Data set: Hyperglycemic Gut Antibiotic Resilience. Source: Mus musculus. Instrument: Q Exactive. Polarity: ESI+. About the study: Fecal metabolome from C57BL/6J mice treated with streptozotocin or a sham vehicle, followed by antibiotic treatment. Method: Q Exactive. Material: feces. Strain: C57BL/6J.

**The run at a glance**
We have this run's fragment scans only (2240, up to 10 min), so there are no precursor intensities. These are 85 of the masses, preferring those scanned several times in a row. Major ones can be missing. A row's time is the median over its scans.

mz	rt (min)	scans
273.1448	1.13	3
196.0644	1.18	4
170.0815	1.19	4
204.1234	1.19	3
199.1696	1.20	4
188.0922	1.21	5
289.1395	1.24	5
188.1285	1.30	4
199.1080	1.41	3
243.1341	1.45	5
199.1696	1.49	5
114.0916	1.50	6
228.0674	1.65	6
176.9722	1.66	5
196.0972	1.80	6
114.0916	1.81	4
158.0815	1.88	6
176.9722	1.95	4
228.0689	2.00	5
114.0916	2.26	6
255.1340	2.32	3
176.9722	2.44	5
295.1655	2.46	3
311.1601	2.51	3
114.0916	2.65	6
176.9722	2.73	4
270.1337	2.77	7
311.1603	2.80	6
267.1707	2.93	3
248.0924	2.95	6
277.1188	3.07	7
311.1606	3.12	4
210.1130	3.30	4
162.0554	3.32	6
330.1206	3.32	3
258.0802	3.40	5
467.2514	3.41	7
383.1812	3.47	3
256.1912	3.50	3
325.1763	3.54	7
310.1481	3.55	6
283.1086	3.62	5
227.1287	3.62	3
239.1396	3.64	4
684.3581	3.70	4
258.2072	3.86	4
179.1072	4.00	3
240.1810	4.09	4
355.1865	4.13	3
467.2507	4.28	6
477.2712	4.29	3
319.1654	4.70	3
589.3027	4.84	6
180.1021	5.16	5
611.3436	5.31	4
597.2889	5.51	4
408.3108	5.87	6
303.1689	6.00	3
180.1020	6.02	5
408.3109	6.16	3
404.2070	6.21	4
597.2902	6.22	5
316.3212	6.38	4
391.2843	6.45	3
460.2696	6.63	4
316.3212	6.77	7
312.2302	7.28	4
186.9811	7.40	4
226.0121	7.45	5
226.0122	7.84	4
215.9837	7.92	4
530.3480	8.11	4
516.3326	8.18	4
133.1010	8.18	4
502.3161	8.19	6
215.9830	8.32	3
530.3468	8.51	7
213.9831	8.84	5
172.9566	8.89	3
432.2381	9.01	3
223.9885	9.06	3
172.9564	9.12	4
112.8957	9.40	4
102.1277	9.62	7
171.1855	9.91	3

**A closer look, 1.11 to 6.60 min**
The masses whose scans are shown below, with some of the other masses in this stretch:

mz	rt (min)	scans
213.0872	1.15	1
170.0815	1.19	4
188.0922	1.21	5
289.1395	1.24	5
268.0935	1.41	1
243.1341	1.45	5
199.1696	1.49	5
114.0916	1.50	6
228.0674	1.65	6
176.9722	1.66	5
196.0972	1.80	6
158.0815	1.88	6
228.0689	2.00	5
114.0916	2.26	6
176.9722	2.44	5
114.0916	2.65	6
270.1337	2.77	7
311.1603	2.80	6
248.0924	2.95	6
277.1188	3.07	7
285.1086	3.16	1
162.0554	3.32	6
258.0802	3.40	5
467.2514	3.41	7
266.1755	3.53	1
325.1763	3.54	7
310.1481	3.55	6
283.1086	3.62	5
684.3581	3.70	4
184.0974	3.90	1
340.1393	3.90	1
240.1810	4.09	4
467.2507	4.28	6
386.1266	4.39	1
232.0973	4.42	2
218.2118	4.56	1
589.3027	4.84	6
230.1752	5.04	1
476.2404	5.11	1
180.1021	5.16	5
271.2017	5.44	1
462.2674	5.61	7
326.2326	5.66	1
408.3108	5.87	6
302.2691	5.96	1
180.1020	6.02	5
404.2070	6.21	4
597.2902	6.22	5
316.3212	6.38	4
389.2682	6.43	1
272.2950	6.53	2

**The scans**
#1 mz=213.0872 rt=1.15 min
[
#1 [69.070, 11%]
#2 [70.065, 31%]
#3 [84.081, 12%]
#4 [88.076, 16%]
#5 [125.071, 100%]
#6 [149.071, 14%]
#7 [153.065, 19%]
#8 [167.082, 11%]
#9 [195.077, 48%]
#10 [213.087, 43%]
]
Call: Likely formula C9H12N2O4 ([M+H]+, ion C9H13N2O4+).
Assigned peaks: 213.087 C9H13N2O4+ precursor | 195.077 C9H11N2O3+ | 167.082 C8H11N2O2+ | 153.065 C7H9N2O2+ | 149.071 C8H9N2O+ | 125.071 C6H9N2O+ | 88.076 C4H10NO+ | 84.081 C5H10N+ | 70.065 C4H8N+ | 69.070 C5H9+

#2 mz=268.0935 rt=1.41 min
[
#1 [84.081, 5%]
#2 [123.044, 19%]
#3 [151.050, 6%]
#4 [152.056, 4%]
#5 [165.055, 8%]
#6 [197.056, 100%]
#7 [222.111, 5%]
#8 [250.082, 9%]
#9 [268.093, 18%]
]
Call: Likely formula C11H13N3O5 ([M+H]+, ion C11H14N3O5+).
Assigned peaks: 268.093 C11H14N3O5+ precursor | 250.082 C11H12N3O4+ | 197.056 C8H9N2O4+ | 165.055 C9H9O3+ | 152.056 C4H10NO5+ | 151.050 C7H7N2O2+ | 123.044 C7H7O2+ | 84.081 C5H10N+

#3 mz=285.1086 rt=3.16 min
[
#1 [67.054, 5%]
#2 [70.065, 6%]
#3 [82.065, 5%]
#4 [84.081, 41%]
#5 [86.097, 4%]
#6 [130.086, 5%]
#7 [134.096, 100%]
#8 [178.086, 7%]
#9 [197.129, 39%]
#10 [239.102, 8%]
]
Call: Ion C12H17N2O6+; neutral C12H16N2O6, RDBE 6; structure open.
Assigned peaks: 239.102 C11H15N2O4+ | 197.129 C10H17N2O2+ | 178.086 C10H12NO2+ | 134.096 C9H12N+ | 130.086 C6H12NO2+ | 86.097 C5H12N+ | 84.081 C5H10N+ | 82.065 C5H8N+ | 70.065 C4H8N+ | 67.054 C5H7+

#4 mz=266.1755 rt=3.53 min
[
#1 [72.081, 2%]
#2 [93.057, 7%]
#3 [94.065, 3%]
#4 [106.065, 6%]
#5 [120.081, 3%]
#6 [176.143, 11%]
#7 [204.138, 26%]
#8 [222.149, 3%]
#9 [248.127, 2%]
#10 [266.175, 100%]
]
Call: Ion formula C15H24NO3+; adduct and structure open.
Assigned peaks: 266.175 C15H24NO3+ precursor | 222.149 C13H20NO2+ | 204.138 C13H18NO+ | 176.143 C12H18N+ | 120.081 C8H10N+ | 106.065 C7H8N+ | 94.065 C6H8N+ | 93.057 C6H7N+• | 72.081 C4H10N+

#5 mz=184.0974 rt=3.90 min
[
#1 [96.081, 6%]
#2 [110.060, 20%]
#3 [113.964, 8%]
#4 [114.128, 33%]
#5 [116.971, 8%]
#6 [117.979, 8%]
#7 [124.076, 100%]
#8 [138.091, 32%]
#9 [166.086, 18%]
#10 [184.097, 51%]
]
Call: Ion formula C9H14NO3+; adduct and structure open.
Assigned peaks: 184.097 C9H14NO3+ precursor | 166.086 C9H12NO2+ | 138.091 C8H12NO+ | 124.076 C7H10NO+ | 110.060 C6H8NO+ | 96.081 C6H10N+

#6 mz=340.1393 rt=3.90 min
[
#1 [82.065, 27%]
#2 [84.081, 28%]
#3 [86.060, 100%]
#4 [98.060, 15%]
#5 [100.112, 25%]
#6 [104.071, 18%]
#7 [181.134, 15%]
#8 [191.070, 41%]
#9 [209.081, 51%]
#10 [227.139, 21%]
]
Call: Likely formula C16H21NO7 ([M+H]+, ion C16H22NO7+). Class: Carboxylic acids and derivatives.
Assigned peaks: 209.081 C11H13O4+ | 191.070 C11H11O3+ | 104.071 C4H10NO2+ | 100.112 C6H14N+ | 98.060 C5H8NO+ | 86.060 C4H8NO+ | 84.081 C5H10N+ | 82.065 C5H8N+

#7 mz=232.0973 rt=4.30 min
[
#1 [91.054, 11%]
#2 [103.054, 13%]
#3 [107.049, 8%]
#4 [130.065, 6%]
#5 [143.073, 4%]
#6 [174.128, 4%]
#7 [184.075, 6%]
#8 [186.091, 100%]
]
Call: Level 3: related to the [M+H]+ ion of 3-phenyl-2-pyrrolylpropanoic acid, O=C(O)C(Cc1ccccc1)n1cccc1, with +O (+15.9949 Da). That gives C13H13NO3 ([M+H]+). Treat the relationship as a lead only.
Assigned peaks: 186.091 C12H12NO+ | 184.075 C12H10NO+ | 107.049 C7H7O+ | 103.054 C8H7+ | 91.054 C7H7+

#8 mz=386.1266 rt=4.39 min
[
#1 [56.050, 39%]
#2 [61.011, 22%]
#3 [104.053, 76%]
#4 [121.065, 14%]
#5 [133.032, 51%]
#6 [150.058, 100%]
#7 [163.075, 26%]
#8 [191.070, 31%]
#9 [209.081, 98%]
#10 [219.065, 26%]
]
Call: Likely formula C17H23NO7S ([M+H]+, ion C17H24NO7S+). Class: Carboxylic acids and derivatives.
Assigned peaks: 219.065 C12H11O4+ | 209.081 C11H13O4+ | 191.070 C11H11O3+ | 163.075 C10H11O2+ | 150.058 C5H12NO2S+ | 133.032 C5H9O2S+ | 121.065 C8H9O+ | 104.053 C4H10NS+ | 61.011 C2H5S+ | 56.050 C3H6N+

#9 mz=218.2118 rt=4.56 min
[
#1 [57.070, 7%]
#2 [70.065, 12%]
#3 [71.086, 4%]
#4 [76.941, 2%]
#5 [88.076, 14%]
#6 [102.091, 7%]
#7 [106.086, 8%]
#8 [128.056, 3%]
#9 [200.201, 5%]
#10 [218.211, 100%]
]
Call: Ion formula C12H28NO2+; adduct and structure open. Class: Organonitrogen compounds.
Assigned peaks: 218.211 C12H28NO2+ precursor | 200.201 C12H26NO+ | 106.086 C4H12NO2+ | 102.091 C5H12NO+ | 88.076 C4H10NO+ | 71.086 C5H11+ | 70.065 C4H8N+ | 57.070 C4H9+

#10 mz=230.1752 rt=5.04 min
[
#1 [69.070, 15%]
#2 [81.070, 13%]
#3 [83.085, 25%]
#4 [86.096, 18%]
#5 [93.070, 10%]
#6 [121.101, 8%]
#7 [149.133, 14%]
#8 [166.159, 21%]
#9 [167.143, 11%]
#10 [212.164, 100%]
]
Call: Likely formula C12H23NO3 ([M+H]+, ion C12H24NO3+). Class: Fatty Acyls.
Structure candidates for C12H23NO3 [M+H]+, most likely first: 12-amino-12-oxododecanoic acid, NC(=O)CCCCCCCCCCC(=O)O (in silico), p=21% | none of these, p=79%
Assigned peaks: 212.164 C12H22NO2+ | 167.143 C11H19O+ | 166.159 C11H20N+ | 149.133 C11H17+ | 121.101 C9H13+ | 93.070 C7H9+ | 86.096 C5H12N+ | 83.085 C6H11+ | 81.070 C6H9+ | 69.070 C5H9+

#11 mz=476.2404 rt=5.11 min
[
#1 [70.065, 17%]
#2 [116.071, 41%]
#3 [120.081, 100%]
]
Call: Likely formula C24H33N3O7 ([M+H]+, ion C24H34N3O7+). Class: Carboxylic acids and derivatives.
Structure candidates for C24H33N3O7 [M+H]+, most likely first: CCC(C)C(NC(=O)CCC(=O)O)C(=O)NC(Cc1ccccc1)C(=O)N1CCCC1C(=O)O (in silico), p=17% | none of these, p=83%
Assigned peaks: 120.081 C8H10N+ | 116.071 C5H10NO2+ | 70.065 C4H8N+

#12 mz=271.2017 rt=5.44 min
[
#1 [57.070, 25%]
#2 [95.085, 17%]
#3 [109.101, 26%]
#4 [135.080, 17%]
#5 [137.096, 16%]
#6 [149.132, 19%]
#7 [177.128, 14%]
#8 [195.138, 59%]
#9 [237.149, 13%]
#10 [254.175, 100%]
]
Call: Likely formula C14H23NO3 ([M+NH4]+, ion C14H27N2O3+).
Assigned peaks: 254.175 C14H24NO3+ | 195.138 C12H19O2+ | 177.128 C12H17O+ | 149.132 C11H17+ | 137.096 C9H13O+ | 135.080 C9H11O+ | 109.101 C8H13+ | 95.085 C7H11+ | 57.070 C4H9+

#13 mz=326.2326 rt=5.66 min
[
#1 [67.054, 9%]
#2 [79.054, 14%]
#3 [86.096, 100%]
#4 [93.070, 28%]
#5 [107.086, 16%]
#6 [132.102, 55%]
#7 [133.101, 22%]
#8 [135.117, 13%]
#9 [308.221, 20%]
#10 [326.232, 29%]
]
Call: Ion formula C18H32NO4+; adduct and structure open. Class: Carboxylic acids and derivatives.
Structure candidates for C18H31NO4 [M+H]+, most likely first: N-<9,10-dihydrojasmonoyl>-(S)-isoleucine, CCCCCC1C(=O)CCC1CC(=O)NC(C(=O)O)C(C)CC, p=21% | none of these, p=79%
Assigned peaks: 326.232 C18H32NO4+ precursor | 308.221 C18H30NO3+ | 135.117 C10H15+ | 133.101 C10H13+ | 132.102 C6H14NO2+ | 107.086 C8H11+ | 93.070 C7H9+ | 86.096 C5H12N+ | 79.054 C6H7+ | 67.054 C5H7+

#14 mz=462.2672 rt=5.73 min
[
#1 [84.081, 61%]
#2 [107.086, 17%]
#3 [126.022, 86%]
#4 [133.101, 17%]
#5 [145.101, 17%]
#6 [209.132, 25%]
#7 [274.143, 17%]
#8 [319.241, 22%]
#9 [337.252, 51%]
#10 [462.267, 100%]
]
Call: Ion formula probably C26H40NO4S+.
Assigned peaks: 462.267 C26H40NO4S+ precursor | 337.252 C24H33O+ | 319.241 C24H31+ | 274.143 C16H20NO3+ | 209.132 C16H17+ | 145.101 C11H13+ | 133.101 C10H13+ | 126.022 C2H8NO3S+ | 107.086 C8H11+ | 84.081 C5H10N+

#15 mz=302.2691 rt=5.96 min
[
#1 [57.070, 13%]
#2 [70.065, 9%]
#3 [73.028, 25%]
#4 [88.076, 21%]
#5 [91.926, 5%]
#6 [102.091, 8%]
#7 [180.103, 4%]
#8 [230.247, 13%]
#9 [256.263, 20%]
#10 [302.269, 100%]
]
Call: Likely formula C17H35NO3 ([M+H]+, ion C17H36NO3+).
Assigned peaks: 302.269 C17H36NO3+ precursor | 256.263 C16H34NO+ | 230.247 C14H32NO+ | 102.091 C5H12NO+ | 88.076 C4H10NO+ | 73.028 C3H5O2+ | 70.065 C4H8N+ | 57.070 C4H9+

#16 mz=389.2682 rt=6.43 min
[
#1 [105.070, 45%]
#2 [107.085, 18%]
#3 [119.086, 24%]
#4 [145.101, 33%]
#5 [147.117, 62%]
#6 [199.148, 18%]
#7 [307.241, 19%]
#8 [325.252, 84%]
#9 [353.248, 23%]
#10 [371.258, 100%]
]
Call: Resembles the [M+H]+ spectrum of Carda-5,20(22)-dienolide, 3,14-dihydroxy-, (3beta,9xi)- (CC12CCC(O)CC1=CCC1C2CCC2(C)C(C3=CC(=O)OC3)CCC12O, m/z 373.2373); the precursor differs by +CH4. Ion C24H37O4+, neutral C24H36O4. The formula is firmer than the structure.
Assigned peaks: 371.258 C24H35O3+ | 353.248 C24H33O2+ | 325.252 C23H33O+ | 307.241 C23H31+ | 147.117 C11H15+ | 145.101 C11H13+ | 119.086 C9H11+ | 107.085 C8H11+ | 105.070 C8H9+

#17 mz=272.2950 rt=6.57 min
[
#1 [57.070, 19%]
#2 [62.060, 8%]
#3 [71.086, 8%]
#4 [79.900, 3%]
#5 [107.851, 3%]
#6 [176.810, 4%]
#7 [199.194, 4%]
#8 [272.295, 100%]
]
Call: Likely formula C17H37NO ([M+H]+, ion C17H38NO+).
Structure candidates for C17H37NO [M+H]+, most likely first: CCCCCCCCCCCCCC(C)NCCO (in silico), p=12% | 2-pentadecoxyethanamine, CCCCCCCCCCCCCCCOCCN, p=10% | none of these, p=78%
Assigned peaks: 272.295 C17H38NO+ precursor | 71.086 C5H11+ | 62.060 C2H8NO+ | 57.070 C4H9+

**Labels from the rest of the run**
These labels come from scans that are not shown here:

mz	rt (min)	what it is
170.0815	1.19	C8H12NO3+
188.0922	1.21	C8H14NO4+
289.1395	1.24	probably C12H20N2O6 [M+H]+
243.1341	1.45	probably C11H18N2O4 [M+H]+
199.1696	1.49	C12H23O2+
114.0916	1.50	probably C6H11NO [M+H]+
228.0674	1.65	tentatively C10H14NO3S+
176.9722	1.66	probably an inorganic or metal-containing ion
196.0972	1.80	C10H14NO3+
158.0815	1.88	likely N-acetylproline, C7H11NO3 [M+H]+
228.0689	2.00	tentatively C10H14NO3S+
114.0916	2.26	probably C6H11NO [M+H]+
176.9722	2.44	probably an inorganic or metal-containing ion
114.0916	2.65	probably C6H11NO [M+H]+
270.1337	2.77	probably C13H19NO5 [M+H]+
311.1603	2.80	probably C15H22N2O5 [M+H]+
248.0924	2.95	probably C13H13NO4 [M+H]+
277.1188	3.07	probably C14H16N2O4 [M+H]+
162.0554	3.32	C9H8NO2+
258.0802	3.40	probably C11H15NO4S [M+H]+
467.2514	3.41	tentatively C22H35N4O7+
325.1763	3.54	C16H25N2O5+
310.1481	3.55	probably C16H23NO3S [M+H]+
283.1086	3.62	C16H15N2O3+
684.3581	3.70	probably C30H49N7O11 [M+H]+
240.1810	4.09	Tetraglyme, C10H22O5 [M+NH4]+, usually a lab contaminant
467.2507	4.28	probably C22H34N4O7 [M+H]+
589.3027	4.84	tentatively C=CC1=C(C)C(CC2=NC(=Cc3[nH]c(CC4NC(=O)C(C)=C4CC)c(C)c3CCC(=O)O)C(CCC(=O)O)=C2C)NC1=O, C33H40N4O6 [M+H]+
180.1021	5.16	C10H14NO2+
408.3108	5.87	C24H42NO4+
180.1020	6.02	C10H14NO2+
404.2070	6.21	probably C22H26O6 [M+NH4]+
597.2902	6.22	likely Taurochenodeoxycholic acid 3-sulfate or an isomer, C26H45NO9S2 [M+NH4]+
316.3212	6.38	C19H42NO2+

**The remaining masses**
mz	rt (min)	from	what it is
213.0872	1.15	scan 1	probably C9H12N2O4 [M+H]+
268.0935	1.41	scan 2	probably C11H13N3O5 [M+H]+
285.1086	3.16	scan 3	C12H17N2O6+
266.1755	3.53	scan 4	C15H24NO3+
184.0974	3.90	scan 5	C9H14NO3+
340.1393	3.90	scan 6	probably C16H21NO7 [M+H]+
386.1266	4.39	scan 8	probably C17H23NO7S [M+H]+
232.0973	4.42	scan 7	probably C13H13NO3 [M+H]+
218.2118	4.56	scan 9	C12H28NO2+
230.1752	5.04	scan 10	probably C12H23NO3 [M+H]+
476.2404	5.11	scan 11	probably C24H33N3O7 [M+H]+
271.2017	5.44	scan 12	probably C14H23NO3 [M+NH4]+
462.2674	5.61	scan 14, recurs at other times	tentatively C26H40NO4S+ (perhaps background, or a peak's tail)
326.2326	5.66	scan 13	C18H32NO4+
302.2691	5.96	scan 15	probably C17H35NO3 [M+H]+
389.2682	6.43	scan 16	probably C24H36O4 [M+H]+
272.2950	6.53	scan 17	probably C17H37NO [M+H]+